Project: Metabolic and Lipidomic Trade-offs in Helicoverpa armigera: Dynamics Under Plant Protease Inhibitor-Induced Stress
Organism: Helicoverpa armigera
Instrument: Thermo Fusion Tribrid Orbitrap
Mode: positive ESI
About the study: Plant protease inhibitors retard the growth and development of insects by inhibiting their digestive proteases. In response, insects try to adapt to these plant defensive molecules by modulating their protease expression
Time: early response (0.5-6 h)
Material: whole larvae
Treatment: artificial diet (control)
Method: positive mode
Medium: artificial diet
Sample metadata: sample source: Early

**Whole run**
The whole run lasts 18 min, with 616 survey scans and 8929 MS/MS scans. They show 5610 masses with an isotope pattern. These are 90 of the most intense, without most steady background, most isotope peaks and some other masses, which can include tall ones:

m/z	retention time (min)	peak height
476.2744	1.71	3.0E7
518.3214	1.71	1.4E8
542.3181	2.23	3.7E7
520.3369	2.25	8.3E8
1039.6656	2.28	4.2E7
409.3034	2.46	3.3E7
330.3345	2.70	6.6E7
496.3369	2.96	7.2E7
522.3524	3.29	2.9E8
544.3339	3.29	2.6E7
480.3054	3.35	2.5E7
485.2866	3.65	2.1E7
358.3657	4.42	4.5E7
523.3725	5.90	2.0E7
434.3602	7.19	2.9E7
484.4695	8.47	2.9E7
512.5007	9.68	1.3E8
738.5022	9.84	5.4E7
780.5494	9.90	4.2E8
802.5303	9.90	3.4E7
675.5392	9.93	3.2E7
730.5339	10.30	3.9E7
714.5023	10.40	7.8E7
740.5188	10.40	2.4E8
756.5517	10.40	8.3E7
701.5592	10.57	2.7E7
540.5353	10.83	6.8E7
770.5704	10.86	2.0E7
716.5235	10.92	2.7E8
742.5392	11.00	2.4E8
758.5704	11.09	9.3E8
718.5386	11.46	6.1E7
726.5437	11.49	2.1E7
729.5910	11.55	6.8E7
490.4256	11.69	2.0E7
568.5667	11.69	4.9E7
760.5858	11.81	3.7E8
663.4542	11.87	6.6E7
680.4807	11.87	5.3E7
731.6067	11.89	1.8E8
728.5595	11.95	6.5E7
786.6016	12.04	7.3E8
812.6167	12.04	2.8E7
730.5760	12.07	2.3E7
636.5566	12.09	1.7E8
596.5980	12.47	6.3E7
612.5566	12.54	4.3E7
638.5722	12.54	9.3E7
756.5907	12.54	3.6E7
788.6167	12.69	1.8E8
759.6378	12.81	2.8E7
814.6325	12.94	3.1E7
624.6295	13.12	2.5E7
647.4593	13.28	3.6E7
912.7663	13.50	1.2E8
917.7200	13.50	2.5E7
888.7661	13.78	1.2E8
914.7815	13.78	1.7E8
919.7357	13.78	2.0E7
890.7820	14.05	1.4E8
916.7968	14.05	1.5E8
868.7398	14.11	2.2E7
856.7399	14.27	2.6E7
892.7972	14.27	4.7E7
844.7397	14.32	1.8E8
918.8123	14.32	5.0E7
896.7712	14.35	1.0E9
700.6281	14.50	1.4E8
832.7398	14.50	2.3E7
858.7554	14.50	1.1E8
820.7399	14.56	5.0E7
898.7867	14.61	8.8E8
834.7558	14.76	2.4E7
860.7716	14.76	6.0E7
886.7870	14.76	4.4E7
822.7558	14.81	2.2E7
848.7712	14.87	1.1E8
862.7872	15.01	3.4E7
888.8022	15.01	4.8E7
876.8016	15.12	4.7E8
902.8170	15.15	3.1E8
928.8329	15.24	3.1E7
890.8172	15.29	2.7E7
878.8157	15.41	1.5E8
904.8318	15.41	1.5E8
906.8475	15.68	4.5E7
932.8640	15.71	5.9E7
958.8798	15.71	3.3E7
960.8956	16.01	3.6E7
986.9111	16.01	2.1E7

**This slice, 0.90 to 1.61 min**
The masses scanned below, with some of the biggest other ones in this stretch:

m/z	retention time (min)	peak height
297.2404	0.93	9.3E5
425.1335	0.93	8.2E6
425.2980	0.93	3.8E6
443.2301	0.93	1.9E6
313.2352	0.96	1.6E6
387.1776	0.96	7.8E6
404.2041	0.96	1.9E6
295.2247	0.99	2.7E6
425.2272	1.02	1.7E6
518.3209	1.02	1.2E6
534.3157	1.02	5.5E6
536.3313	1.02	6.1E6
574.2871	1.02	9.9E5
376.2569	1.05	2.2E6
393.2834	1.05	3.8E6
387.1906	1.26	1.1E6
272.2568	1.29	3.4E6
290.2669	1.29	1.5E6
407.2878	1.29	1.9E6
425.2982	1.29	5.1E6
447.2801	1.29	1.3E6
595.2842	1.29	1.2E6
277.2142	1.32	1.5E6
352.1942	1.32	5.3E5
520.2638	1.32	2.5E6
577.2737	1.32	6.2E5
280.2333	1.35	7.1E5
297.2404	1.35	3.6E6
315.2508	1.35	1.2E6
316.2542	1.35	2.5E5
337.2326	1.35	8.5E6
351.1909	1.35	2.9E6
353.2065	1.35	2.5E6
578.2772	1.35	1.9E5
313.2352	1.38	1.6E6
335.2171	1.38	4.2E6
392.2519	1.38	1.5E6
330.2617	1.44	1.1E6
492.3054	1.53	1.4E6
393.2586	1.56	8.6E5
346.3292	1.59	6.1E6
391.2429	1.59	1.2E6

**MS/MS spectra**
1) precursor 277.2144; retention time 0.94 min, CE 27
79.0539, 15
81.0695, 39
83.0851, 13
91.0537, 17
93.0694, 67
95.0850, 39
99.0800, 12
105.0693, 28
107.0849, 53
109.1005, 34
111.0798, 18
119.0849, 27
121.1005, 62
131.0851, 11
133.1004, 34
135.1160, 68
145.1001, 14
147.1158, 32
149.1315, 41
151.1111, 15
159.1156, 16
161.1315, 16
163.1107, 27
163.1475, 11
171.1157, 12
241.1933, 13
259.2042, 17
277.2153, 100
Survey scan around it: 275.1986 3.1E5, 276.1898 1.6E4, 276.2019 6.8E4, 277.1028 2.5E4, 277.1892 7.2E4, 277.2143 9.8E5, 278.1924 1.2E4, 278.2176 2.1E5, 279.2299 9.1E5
Ion formula C18H29O2+; adduct and structure open. (p = 1.00).
Fragment ions:
- 277.2153 = C18H29O2+ (precursor)
- 259.2042 = C18H27O+
- 241.1933 = C18H25+
- 163.1475 = C12H19+
- 163.1107 = C11H15O+
- 161.1315 = C12H17+
- 159.1156 = C12H15+
- 151.1111 = C10H15O+
- 149.1315 = C11H17+
- 147.1158 = C11H15+
- 145.1001 = C11H13+
- 135.1160 = C10H15+
- 133.1004 = C10H13+
- 131.0851 = C10H11+
- 121.1005 = C9H13+
- 119.0849 = C9H11+
- 111.0798 = C7H11O+
- 109.1005 = C8H13+
- 107.0849 = C8H11+
- 105.0693 = C8H9+
- 99.0800 = C6H11O+
- 95.0850 = C7H11+
- 93.0694 = C7H9+
- 91.0537 = C7H7+
- 83.0851 = C6H11+
- 81.0695 = C6H9+
- 79.0539 = C6H7+

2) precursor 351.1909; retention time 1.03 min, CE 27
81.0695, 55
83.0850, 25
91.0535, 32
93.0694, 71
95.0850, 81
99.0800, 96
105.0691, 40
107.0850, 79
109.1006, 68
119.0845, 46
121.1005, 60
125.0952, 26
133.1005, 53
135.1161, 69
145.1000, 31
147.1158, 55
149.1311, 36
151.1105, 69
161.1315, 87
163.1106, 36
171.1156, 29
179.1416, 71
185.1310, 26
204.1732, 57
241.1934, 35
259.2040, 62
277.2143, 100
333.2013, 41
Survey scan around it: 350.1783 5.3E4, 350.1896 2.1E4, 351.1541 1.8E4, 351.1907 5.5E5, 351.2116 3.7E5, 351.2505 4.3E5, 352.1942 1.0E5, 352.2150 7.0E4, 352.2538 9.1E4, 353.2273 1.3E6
Fragments with one fitting formula: 161.1315 C12H17+, 135.1161 C10H15+, 133.1005 C10H13+, 121.1005 C9H13+, 109.1006 C8H13+, 107.0850 C8H11+, 95.0850 C7H11+, 93.0694 C7H9+, 83.0850 C6H11+, 81.0695 C6H9+. No confident formula. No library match. The spectrum may be mixed.

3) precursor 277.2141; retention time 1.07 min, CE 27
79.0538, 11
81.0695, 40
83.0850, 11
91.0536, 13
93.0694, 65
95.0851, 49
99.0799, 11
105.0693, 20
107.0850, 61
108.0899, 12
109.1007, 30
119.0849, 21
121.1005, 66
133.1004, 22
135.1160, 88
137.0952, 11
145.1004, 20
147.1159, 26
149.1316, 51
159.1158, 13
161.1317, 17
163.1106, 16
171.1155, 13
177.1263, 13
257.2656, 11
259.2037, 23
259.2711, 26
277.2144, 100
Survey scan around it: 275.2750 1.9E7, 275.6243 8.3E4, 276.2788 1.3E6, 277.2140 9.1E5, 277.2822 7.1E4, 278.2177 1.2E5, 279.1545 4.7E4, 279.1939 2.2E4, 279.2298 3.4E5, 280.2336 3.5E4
Ion formula C18H29O2+; adduct and structure open. (p = 1.00).
Fragment ions:
- 277.2144 = C18H29O2+ (precursor)
- 259.2037 = C18H27O+
- 177.1263 = C12H17O+
- 163.1106 = C11H15O+
- 161.1317 = C12H17+
- 159.1158 = C12H15+
- 149.1316 = C11H17+
- 147.1159 = C11H15+
- 145.1004 = C11H13+
- 137.0952 = C9H13O+
- 135.1160 = C10H15+
- 133.1004 = C10H13+
- 121.1005 = C9H13+
- 119.0849 = C9H11+
- 109.1007 = C8H13+
- 107.0850 = C8H11+
- 105.0693 = C8H9+
- 99.0799 = C6H11O+
- 95.0851 = C7H11+
- 93.0694 = C7H9+
- 91.0536 = C7H7+
- 83.0850 = C6H11+
- 81.0695 = C6H9+
- 79.0538 = C6H7+

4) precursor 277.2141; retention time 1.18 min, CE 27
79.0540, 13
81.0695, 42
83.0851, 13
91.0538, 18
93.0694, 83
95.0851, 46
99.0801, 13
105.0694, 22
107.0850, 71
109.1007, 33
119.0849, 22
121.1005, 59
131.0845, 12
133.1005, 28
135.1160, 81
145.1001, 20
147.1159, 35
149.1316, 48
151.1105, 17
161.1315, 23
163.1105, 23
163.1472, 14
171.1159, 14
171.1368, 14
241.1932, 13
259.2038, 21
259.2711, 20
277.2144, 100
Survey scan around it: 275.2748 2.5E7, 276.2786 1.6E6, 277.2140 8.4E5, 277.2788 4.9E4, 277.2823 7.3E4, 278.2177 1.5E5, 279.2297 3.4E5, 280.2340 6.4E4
Ion formula C18H29O2+; adduct and structure open. (p = 1.00).
Fragment ions:
- 277.2144 = C18H29O2+ (precursor)
- 259.2038 = C18H27O+
- 241.1932 = C18H25+
- 171.1368 = C10H19O2+
- 163.1472 = C12H19+
- 163.1105 = C11H15O+
- 161.1315 = C12H17+
- 151.1105 = C10H15O+
- 149.1316 = C11H17+
- 147.1159 = C11H15+
- 145.1001 = C11H13+
- 135.1160 = C10H15+
- 133.1005 = C10H13+
- 131.0845 = C10H11+
- 121.1005 = C9H13+
- 119.0849 = C9H11+
- 109.1007 = C8H13+
- 107.0850 = C8H11+
- 105.0694 = C8H9+
- 99.0801 = C6H11O+
- 95.0851 = C7H11+
- 93.0694 = C7H9+
- 91.0538 = C7H7+
- 83.0851 = C6H11+
- 81.0695 = C6H9+
- 79.0540 = C6H7+

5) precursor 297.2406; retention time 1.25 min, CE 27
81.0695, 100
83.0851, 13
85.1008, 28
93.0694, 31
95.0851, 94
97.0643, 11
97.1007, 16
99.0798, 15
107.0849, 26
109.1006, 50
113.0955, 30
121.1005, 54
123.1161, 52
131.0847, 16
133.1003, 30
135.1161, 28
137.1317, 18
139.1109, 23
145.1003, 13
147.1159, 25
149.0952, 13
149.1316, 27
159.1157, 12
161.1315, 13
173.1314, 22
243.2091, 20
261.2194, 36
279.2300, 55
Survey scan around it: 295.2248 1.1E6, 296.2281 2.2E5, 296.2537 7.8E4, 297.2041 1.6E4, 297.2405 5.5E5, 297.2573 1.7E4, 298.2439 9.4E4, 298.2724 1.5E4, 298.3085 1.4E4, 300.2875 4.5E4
Ion formula C18H33O3+; adduct and structure open. (p = 1.00).
Fragment ions:
- 279.2300 = C18H31O2+
- 261.2194 = C18H29O+
- 243.2091 = C18H27+
- 161.1315 = C12H17+
- 159.1157 = C12H15+
- 149.1316 = C11H17+
- 149.0952 = C10H13O+
- 147.1159 = C11H15+
- 145.1003 = C11H13+
- 139.1109 = C9H15O+
- 137.1317 = C10H17+
- 135.1161 = C10H15+
- 133.1003 = C10H13+
- 131.0847 = C10H11+
- 123.1161 = C9H15+
- 121.1005 = C9H13+
- 113.0955 = C7H13O+
- 109.1006 = C8H13+
- 107.0849 = C8H11+
- 99.0798 = C6H11O+
- 97.1007 = C7H13+
- 97.0643 = C6H9O+
- 95.0851 = C7H11+
- 93.0694 = C7H9+
- 85.1008 = C6H13+
- 83.0851 = C6H11+
- 81.0695 = C6H9+

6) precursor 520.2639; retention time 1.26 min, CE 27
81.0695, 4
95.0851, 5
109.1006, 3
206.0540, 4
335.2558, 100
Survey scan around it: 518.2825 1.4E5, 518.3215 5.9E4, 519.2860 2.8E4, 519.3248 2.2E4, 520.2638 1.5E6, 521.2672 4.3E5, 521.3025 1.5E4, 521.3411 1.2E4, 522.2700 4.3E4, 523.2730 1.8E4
Ion formula C24H43NO9P+; adduct and structure open. (p = 0.99). Likely class: Glycerophospholipids.
Fragment ions:
- 335.2558 = C21H35O3+
- 95.0851 = C7H11+

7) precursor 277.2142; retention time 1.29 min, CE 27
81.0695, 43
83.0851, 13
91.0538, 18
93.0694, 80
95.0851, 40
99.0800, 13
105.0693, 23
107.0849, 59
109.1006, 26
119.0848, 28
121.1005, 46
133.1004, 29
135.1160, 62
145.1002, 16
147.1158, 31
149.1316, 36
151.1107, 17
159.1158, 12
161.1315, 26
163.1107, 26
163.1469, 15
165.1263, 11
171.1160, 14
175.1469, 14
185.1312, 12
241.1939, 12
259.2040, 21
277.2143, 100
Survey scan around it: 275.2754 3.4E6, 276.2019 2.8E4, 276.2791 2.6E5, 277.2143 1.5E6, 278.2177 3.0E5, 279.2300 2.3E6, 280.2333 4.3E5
Ion formula C18H29O2+; adduct and structure open. (p = 1.00).
Fragment ions:
- 277.2143 = C18H29O2+ (precursor)
- 259.2040 = C18H27O+
- 241.1939 = C18H25+
- 175.1469 = C13H19+
- 165.1263 = C11H17O+
- 163.1469 = C12H19+
- 163.1107 = C11H15O+
- 161.1315 = C12H17+
- 159.1158 = C12H15+
- 151.1107 = C10H15O+
- 149.1316 = C11H17+
- 147.1158 = C11H15+
- 145.1002 = C11H13+
- 135.1160 = C10H15+
- 133.1004 = C10H13+
- 121.1005 = C9H13+
- 119.0848 = C9H11+
- 109.1006 = C8H13+
- 107.0849 = C8H11+
- 105.0693 = C8H9+
- 99.0800 = C6H11O+
- 95.0851 = C7H11+
- 93.0694 = C7H9+
- 91.0538 = C7H7+
- 83.0851 = C6H11+
- 81.0695 = C6H9+

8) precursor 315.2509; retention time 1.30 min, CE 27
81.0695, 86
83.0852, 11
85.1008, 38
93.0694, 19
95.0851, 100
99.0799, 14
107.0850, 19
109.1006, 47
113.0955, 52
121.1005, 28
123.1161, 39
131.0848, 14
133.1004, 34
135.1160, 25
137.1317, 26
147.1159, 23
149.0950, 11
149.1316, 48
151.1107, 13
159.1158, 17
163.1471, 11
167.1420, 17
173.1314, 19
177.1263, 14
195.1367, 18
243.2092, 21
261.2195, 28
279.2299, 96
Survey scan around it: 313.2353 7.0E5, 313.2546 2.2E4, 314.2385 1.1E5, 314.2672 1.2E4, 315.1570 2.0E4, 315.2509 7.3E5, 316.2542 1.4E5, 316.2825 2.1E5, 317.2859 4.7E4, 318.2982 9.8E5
C18H35O4+; most likely C18H34O4 as [M+H]+. No structure assigned. (p = 0.79).
Fragment ions:
- 279.2299 = C18H31O2+
- 261.2195 = C18H29O+
- 243.2092 = C18H27+
- 173.1314 = C13H17+
- 167.1420 = C11H19O+
- 163.1471 = C12H19+
- 159.1158 = C12H15+
- 151.1107 = C10H15O+
- 149.1316 = C11H17+
- 149.0950 = C10H13O+
- 147.1159 = C11H15+
- 137.1317 = C10H17+
- 135.1160 = C10H15+
- 133.1004 = C10H13+
- 131.0848 = C10H11+
- 123.1161 = C9H15+
- 121.1005 = C9H13+
- 113.0955 = C7H13O+
- 109.1006 = C8H13+
- 107.0850 = C8H11+
- 99.0799 = C6H11O+
- 95.0851 = C7H11+
- 93.0694 = C7H9+
- 85.1008 = C6H13+
- 83.0852 = C6H11+
- 81.0695 = C6H9+
Structure candidates for C18H34O4 [M+H]+, most likely first:
- 0.10 18-hydroxy-(9,10)-epoxy-octadecanoate, O=C(O)CCCCCCCC1OC1CCCCCCCCO
- 0.90 other

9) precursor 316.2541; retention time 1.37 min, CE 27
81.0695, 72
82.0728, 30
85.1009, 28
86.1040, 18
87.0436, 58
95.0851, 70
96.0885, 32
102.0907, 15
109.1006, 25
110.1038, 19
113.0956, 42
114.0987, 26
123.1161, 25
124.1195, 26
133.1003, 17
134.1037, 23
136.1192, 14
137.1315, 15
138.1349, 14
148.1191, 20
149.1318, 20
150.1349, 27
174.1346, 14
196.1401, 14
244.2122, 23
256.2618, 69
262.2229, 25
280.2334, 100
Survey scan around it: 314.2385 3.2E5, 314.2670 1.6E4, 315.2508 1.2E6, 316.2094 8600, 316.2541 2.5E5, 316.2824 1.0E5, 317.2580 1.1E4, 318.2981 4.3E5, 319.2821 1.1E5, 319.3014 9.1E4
Tentative composition C18H35O4+. The selected precursor is its M+1 isotope peak.

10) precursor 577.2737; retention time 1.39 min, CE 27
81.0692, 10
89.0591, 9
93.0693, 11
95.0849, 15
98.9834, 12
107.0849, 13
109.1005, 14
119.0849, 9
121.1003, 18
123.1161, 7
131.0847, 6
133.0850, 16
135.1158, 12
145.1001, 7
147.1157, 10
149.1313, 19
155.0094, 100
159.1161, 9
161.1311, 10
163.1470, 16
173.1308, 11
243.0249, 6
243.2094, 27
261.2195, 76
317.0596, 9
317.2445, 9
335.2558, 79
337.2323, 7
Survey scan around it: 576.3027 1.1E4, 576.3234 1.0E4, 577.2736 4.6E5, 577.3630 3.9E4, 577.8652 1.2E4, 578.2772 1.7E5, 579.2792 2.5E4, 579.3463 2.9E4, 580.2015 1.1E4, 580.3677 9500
Tentative composition C27H46O11P+. (p = 0.78).
Fragment ions:
- 335.2558 = C21H35O3+
- 317.2445 = C21H33O2+
- 261.2195 = C18H29O+
- 243.2094 = C18H27+
- 243.0249 = C6H12O8P+
- 173.1308 = C13H17+
- 163.1470 = C12H19+
- 161.1311 = C12H17+
- 159.1161 = C12H15+
- 155.0094 = C3H8O5P+
- 149.1313 = C11H17+
- 147.1157 = C11H15+
- 145.1001 = C11H13+
- 135.1158 = C10H15+
- 133.0850 = C6H13O3+
- 131.0847 = C10H11+
- 123.1161 = C9H15+
- 121.1003 = C9H13+
- 119.0849 = C9H11+
- 109.1005 = C8H13+
- 107.0849 = C8H11+
- 98.9834 = H4O4P+
- 95.0849 = C7H11+
- 93.0693 = C7H9+
- 89.0591 = C4H9O2+
- 81.0692 = C6H9+

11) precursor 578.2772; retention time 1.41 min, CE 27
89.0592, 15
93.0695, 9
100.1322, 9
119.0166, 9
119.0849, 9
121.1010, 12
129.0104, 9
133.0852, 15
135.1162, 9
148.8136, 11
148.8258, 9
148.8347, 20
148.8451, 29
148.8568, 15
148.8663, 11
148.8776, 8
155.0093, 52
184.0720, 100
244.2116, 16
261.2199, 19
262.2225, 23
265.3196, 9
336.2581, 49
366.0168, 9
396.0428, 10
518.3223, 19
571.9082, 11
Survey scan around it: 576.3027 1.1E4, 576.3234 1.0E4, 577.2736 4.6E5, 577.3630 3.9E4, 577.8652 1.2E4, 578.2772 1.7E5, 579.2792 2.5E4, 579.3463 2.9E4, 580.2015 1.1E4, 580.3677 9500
Fragments with one fitting formula: 135.1162 C10H15+, 121.1010 C9H13+, 119.0849 C9H11+, 93.0695 C7H9+, 89.0592 C4H9O2+. No confident formula. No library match.

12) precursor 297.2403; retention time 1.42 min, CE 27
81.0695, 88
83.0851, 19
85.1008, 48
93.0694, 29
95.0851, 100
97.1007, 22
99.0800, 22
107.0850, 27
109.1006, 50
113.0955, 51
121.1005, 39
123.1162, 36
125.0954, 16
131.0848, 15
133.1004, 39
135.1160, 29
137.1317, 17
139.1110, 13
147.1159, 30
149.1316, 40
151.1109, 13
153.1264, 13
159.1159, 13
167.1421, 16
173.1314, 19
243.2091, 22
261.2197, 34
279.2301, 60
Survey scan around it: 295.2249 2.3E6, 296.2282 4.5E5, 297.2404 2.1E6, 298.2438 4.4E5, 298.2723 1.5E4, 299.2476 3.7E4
Appears at about the same time as scan 8, and the two masses fit one molecule, C18H34O4, as [M+H]+ there and [M+H-H2O]+ here. The ion is then C18H33O3+.
Fragment ions:
- 279.2301 = C18H31O2+
- 261.2197 = C18H29O+
- 243.2091 = C18H27+
- 167.1421 = C11H19O+
- 159.1159 = C12H15+
- 153.1264 = C10H17O+
- 151.1109 = C10H15O+
- 149.1316 = C11H17+
- 147.1159 = C11H15+
- 139.1110 = C9H15O+
- 137.1317 = C10H17+
- 135.1160 = C10H15+
- 133.1004 = C10H13+
- 131.0848 = C10H11+
- 125.0954 = C8H13O+
- 123.1162 = C9H15+
- 121.1005 = C9H13+
- 113.0955 = C7H13O+
- 109.1006 = C8H13+
- 107.0850 = C8H11+
- 99.0800 = C6H11O+
- 97.1007 = C7H13+
- 95.0851 = C7H11+
- 93.0694 = C7H9+
- 85.1008 = C6H13+
- 83.0851 = C6H11+
- 81.0695 = C6H9+

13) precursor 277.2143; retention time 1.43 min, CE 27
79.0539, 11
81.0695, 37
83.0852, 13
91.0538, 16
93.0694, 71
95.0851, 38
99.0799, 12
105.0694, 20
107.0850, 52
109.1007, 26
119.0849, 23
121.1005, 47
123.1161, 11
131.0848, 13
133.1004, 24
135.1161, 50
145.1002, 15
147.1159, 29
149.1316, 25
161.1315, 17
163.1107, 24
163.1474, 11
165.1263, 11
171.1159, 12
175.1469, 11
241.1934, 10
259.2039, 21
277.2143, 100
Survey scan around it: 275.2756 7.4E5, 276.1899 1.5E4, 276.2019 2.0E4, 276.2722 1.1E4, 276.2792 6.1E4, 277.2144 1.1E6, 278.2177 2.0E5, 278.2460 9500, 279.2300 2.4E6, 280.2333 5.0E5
Ion formula C16H30NaO2+; adduct and structure open. Another ion of the same compound would help confirm this. (p = 0.98).
Fragment ions:
- 277.2143 = C16H30NaO2+ (precursor)
- 259.2039 = C16H28NaO+
- 175.1469 = C13H19+
- 165.1263 = C11H17O+
- 163.1474 = C12H19+
- 149.1316 = C11H17+
- 147.1159 = C11H15+
- 135.1161 = C10H15+
- 133.1004 = C10H13+
- 123.1161 = C9H15+
- 121.1005 = C9H13+
- 119.0849 = C9H11+
- 109.1007 = C8H13+
- 107.0850 = C8H11+
- 105.0694 = C8H9+
- 99.0799 = C6H11O+
- 95.0851 = C7H11+
- 93.0694 = C7H9+
- 91.0538 = C7H7+
- 83.0852 = C6H11+
- 81.0695 = C6H9+
- 79.0539 = C6H7+

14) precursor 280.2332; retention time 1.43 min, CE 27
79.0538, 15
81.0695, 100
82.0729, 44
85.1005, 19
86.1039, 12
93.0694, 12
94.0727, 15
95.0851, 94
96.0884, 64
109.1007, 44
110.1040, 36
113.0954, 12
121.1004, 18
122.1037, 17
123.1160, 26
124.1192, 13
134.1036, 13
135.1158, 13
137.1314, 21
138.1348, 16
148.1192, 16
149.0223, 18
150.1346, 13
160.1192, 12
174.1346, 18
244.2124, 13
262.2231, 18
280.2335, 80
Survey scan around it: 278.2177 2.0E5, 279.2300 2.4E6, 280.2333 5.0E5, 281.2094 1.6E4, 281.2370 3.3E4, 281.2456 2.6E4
Ion formula C18H31O2+; adduct and structure open. The selected precursor is its M+1 isotope peak. (p = 0.90)

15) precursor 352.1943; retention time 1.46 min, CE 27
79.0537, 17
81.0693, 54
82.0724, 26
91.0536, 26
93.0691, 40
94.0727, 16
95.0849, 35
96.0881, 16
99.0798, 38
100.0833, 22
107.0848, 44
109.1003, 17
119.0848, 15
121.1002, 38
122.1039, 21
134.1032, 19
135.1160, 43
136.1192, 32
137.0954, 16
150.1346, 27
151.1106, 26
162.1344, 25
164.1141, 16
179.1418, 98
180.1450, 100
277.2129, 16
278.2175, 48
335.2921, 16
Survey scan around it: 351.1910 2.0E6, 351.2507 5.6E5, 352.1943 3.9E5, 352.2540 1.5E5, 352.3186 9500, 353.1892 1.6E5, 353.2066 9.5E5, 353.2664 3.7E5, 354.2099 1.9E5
Fragments with one fitting formula: 135.1160 C10H15+, 119.0848 C9H11+, 107.0848 C8H11+, 95.0849 C7H11+, 91.0536 C7H7+, 81.0693 C6H9+, 79.0537 C6H7+. No confident formula. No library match.

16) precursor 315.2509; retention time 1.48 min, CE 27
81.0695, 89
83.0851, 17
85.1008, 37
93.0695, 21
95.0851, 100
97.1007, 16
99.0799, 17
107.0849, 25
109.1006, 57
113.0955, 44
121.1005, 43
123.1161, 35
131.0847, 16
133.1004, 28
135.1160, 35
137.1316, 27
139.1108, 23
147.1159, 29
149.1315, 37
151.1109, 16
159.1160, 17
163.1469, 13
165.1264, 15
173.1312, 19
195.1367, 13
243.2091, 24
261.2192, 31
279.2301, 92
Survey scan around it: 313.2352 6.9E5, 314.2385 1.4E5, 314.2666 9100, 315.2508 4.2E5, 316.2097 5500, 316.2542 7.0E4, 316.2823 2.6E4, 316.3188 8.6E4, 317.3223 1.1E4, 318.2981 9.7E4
C18H35O4+; most likely C18H34O4 as [M+H]+. No structure assigned. (p = 0.80).
Fragment ions:
- 279.2301 = C18H31O2+
- 261.2192 = C18H29O+
- 243.2091 = C18H27+
- 173.1312 = C13H17+
- 165.1264 = C11H17O+
- 163.1469 = C12H19+
- 159.1160 = C12H15+
- 151.1109 = C10H15O+
- 149.1315 = C11H17+
- 147.1159 = C11H15+
- 139.1108 = C9H15O+
- 137.1316 = C10H17+
- 135.1160 = C10H15+
- 133.1004 = C10H13+
- 131.0847 = C10H11+
- 123.1161 = C9H15+
- 121.1005 = C9H13+
- 113.0955 = C7H13O+
- 109.1006 = C8H13+
- 107.0849 = C8H11+
- 99.0799 = C6H11O+
- 97.1007 = C7H13+
- 95.0851 = C7H11+
- 93.0695 = C7H9+
- 85.1008 = C6H13+
- 83.0851 = C6H11+
- 81.0695 = C6H9+
Structure candidates for C18H34O4 [M+H]+, most likely first:
- 0.10 18-hydroxy-(9,10)-epoxy-octadecanoate, O=C(O)CCCCCCCC1OC1CCCCCCCCO
- 0.90 other

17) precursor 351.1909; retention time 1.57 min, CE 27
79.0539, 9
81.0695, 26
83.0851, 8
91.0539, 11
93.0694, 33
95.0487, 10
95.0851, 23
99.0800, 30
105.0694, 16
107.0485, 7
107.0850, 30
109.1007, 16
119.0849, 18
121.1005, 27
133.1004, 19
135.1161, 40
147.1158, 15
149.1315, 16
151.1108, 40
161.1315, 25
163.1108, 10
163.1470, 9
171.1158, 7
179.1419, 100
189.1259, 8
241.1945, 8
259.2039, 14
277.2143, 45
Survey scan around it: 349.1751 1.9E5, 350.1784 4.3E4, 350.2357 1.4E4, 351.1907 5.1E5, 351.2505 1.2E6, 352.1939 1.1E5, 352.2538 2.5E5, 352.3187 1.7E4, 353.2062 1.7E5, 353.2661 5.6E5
Fragments with one fitting formula: 171.1158 C13H15+, 161.1315 C12H17+, 149.1315 C11H17+, 147.1158 C11H15+, 135.1161 C10H15+, 133.1004 C10H13+, 121.1005 C9H13+, 119.0849 C9H11+, 109.1007 C8H13+, 107.0850 C8H11+, 105.0694 C8H9+, 95.0851 C7H11+, 93.0694 C7H9+, 91.0539 C7H7+, 83.0851 C6H11+, 81.0695 C6H9+, 79.0539 C6H7+. No confident formula. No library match. The spectrum may be mixed.

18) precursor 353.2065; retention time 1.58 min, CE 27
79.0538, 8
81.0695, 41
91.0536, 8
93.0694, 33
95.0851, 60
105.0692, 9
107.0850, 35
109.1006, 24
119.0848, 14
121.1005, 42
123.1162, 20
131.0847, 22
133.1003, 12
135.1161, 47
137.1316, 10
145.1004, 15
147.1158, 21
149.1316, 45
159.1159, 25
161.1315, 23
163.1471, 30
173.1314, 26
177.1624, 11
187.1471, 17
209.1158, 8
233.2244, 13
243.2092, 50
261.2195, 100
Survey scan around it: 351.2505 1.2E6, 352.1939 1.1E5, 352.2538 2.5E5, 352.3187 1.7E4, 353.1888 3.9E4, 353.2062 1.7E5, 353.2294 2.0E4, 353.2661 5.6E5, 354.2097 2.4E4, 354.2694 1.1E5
This mass peaks at the same time as that of scan 8, and the two masses fit one molecule, C18H34O4, as [M+H]+ there and [M+K]+ here. Going by this scan only: Fragments with one fitting formula: 163.1471 C12H19+, 161.1315 C12H17+, 159.1159 C12H15+, 149.1316 C11H17+, 147.1158 C11H15+, 145.1004 C11H13+, 137.1316 C10H17+, 135.1161 C10H15+, 133.1003 C10H13+, 131.0847 C10H11+, 123.1162 C9H15+, 121.1005 C9H13+, 119.0848 C9H11+, 109.1006 C8H13+, 107.0850 C8H11+, 105.0692 C8H9+, 95.0851 C7H11+, 93.0694 C7H9+, 91.0536 C7H7+, 81.0695 C6H9+, 79.0538 C6H7+. No confident formula. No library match. The spectrum may be mixed.

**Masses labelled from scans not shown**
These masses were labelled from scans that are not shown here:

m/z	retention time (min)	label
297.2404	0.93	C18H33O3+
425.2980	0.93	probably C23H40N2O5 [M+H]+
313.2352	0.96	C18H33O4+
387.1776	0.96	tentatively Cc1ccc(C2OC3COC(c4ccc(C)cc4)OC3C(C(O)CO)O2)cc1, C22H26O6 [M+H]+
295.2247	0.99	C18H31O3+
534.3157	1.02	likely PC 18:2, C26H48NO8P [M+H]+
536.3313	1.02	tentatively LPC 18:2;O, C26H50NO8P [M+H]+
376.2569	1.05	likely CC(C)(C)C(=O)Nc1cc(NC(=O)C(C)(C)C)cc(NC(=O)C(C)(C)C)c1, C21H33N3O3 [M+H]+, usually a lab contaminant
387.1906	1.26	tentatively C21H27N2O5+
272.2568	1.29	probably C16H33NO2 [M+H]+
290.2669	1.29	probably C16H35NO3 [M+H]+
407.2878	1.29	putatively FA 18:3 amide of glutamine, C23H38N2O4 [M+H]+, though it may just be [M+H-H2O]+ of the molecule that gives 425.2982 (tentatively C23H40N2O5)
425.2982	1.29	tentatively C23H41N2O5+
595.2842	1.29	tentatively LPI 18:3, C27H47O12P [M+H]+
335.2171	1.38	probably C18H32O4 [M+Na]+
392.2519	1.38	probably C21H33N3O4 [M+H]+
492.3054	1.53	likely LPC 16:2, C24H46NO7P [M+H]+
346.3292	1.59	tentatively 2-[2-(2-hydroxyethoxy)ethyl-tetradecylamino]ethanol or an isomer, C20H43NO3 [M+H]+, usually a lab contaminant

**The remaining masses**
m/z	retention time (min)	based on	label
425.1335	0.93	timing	probably [M+K]+ of the molecule that gives 387.1776 (C22H26O6)
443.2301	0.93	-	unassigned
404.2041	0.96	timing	probably [M+NH4]+ of the molecule that gives 387.1776 (C22H26O6)
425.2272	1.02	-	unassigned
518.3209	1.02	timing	probably [M+H-H2O]+ of the molecule that gives 536.3313 (tentatively LPC 18:2;O)
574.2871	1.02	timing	probably [M+K]+ of the molecule that gives 536.3313 (tentatively LPC 18:2;O)
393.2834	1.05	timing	probably [M+NH4]+ of the molecule that gives 376.2569 (C21H33N3O3), usually a lab contaminant
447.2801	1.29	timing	probably [M+Na]+ of the molecule that gives 425.2982 (tentatively C23H40N2O5)
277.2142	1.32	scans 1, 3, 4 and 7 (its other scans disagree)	C18H29O2+
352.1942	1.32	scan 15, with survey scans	probably an isotope peak of 351.1909
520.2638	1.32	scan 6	C24H43NO9P+
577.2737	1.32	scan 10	tentatively C27H46O11P+
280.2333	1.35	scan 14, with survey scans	probably an isotope peak of 279.2299
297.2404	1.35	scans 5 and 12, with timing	probably [M+H-H2O]+ of the molecule that gives 315.2508 (C18H34O4)
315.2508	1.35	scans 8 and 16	probably C18H34O4 [M+H]+
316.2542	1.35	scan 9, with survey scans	probably an isotope peak of 315.2508
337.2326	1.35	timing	probably [M+Na]+ of the molecule that gives 315.2508 (C18H34O4)
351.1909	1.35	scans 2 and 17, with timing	probably [M+K]+ of the molecule that gives 335.2171 (C18H32O4)
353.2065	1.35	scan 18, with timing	probably [M+K]+ of the molecule that gives 315.2508 (C18H34O4)
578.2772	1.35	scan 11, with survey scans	probably an isotope peak of 577.2737
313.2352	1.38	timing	probably [M+H]+ of the molecule that gives 335.2171 (C18H32O4)
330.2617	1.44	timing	probably [M+NH4]+ of the molecule that gives 335.2171 (C18H32O4)
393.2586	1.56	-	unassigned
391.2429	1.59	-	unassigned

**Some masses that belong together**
- At 0.96 min, 3 masses probably come from one molecule, tentatively Cc1ccc(C2OC3COC(c4ccc(C)cc4)OC3C(C(O)CO)O2)cc1 (C22H26O6): 387.1776 [M+H]+, 404.2041 [M+NH4]+ and 425.1335 [M+K]+.
- At 1.02 min, 3 masses probably come from one molecule, tentatively LPC 18:2;O (C26H50NO8P): 536.3313 [M+H]+, 574.2871 [M+K]+ and 518.3209 [M+H-H2O]+.
- At 1.05 min, 2 masses probably come from one molecule, likely CC(C)(C)C(=O)Nc1cc(NC(=O)C(C)(C)C)cc(NC(=O)C(C)(C)C)c1 (C21H33N3O3), usually a lab contaminant: 376.2569 [M+H]+ and 393.2834 [M+NH4]+.
- At 1.29 min, 2 masses probably come from one molecule, C23H40N2O5: 425.2982 [M+H]+ and 447.2801 [M+Na]+.
- At 1.35 min, 4 masses probably come from one molecule, C18H34O4: 315.2508 [M+H]+, 337.2326 [M+Na]+, 353.2065 [M+K]+ and 297.2404 [M+H-H2O]+.
- At 1.38 min, 4 masses probably come from one molecule, C18H32O4: 335.2171 [M+Na]+, 313.2352 [M+H]+, 330.2617 [M+NH4]+ and 351.1909 [M+K]+.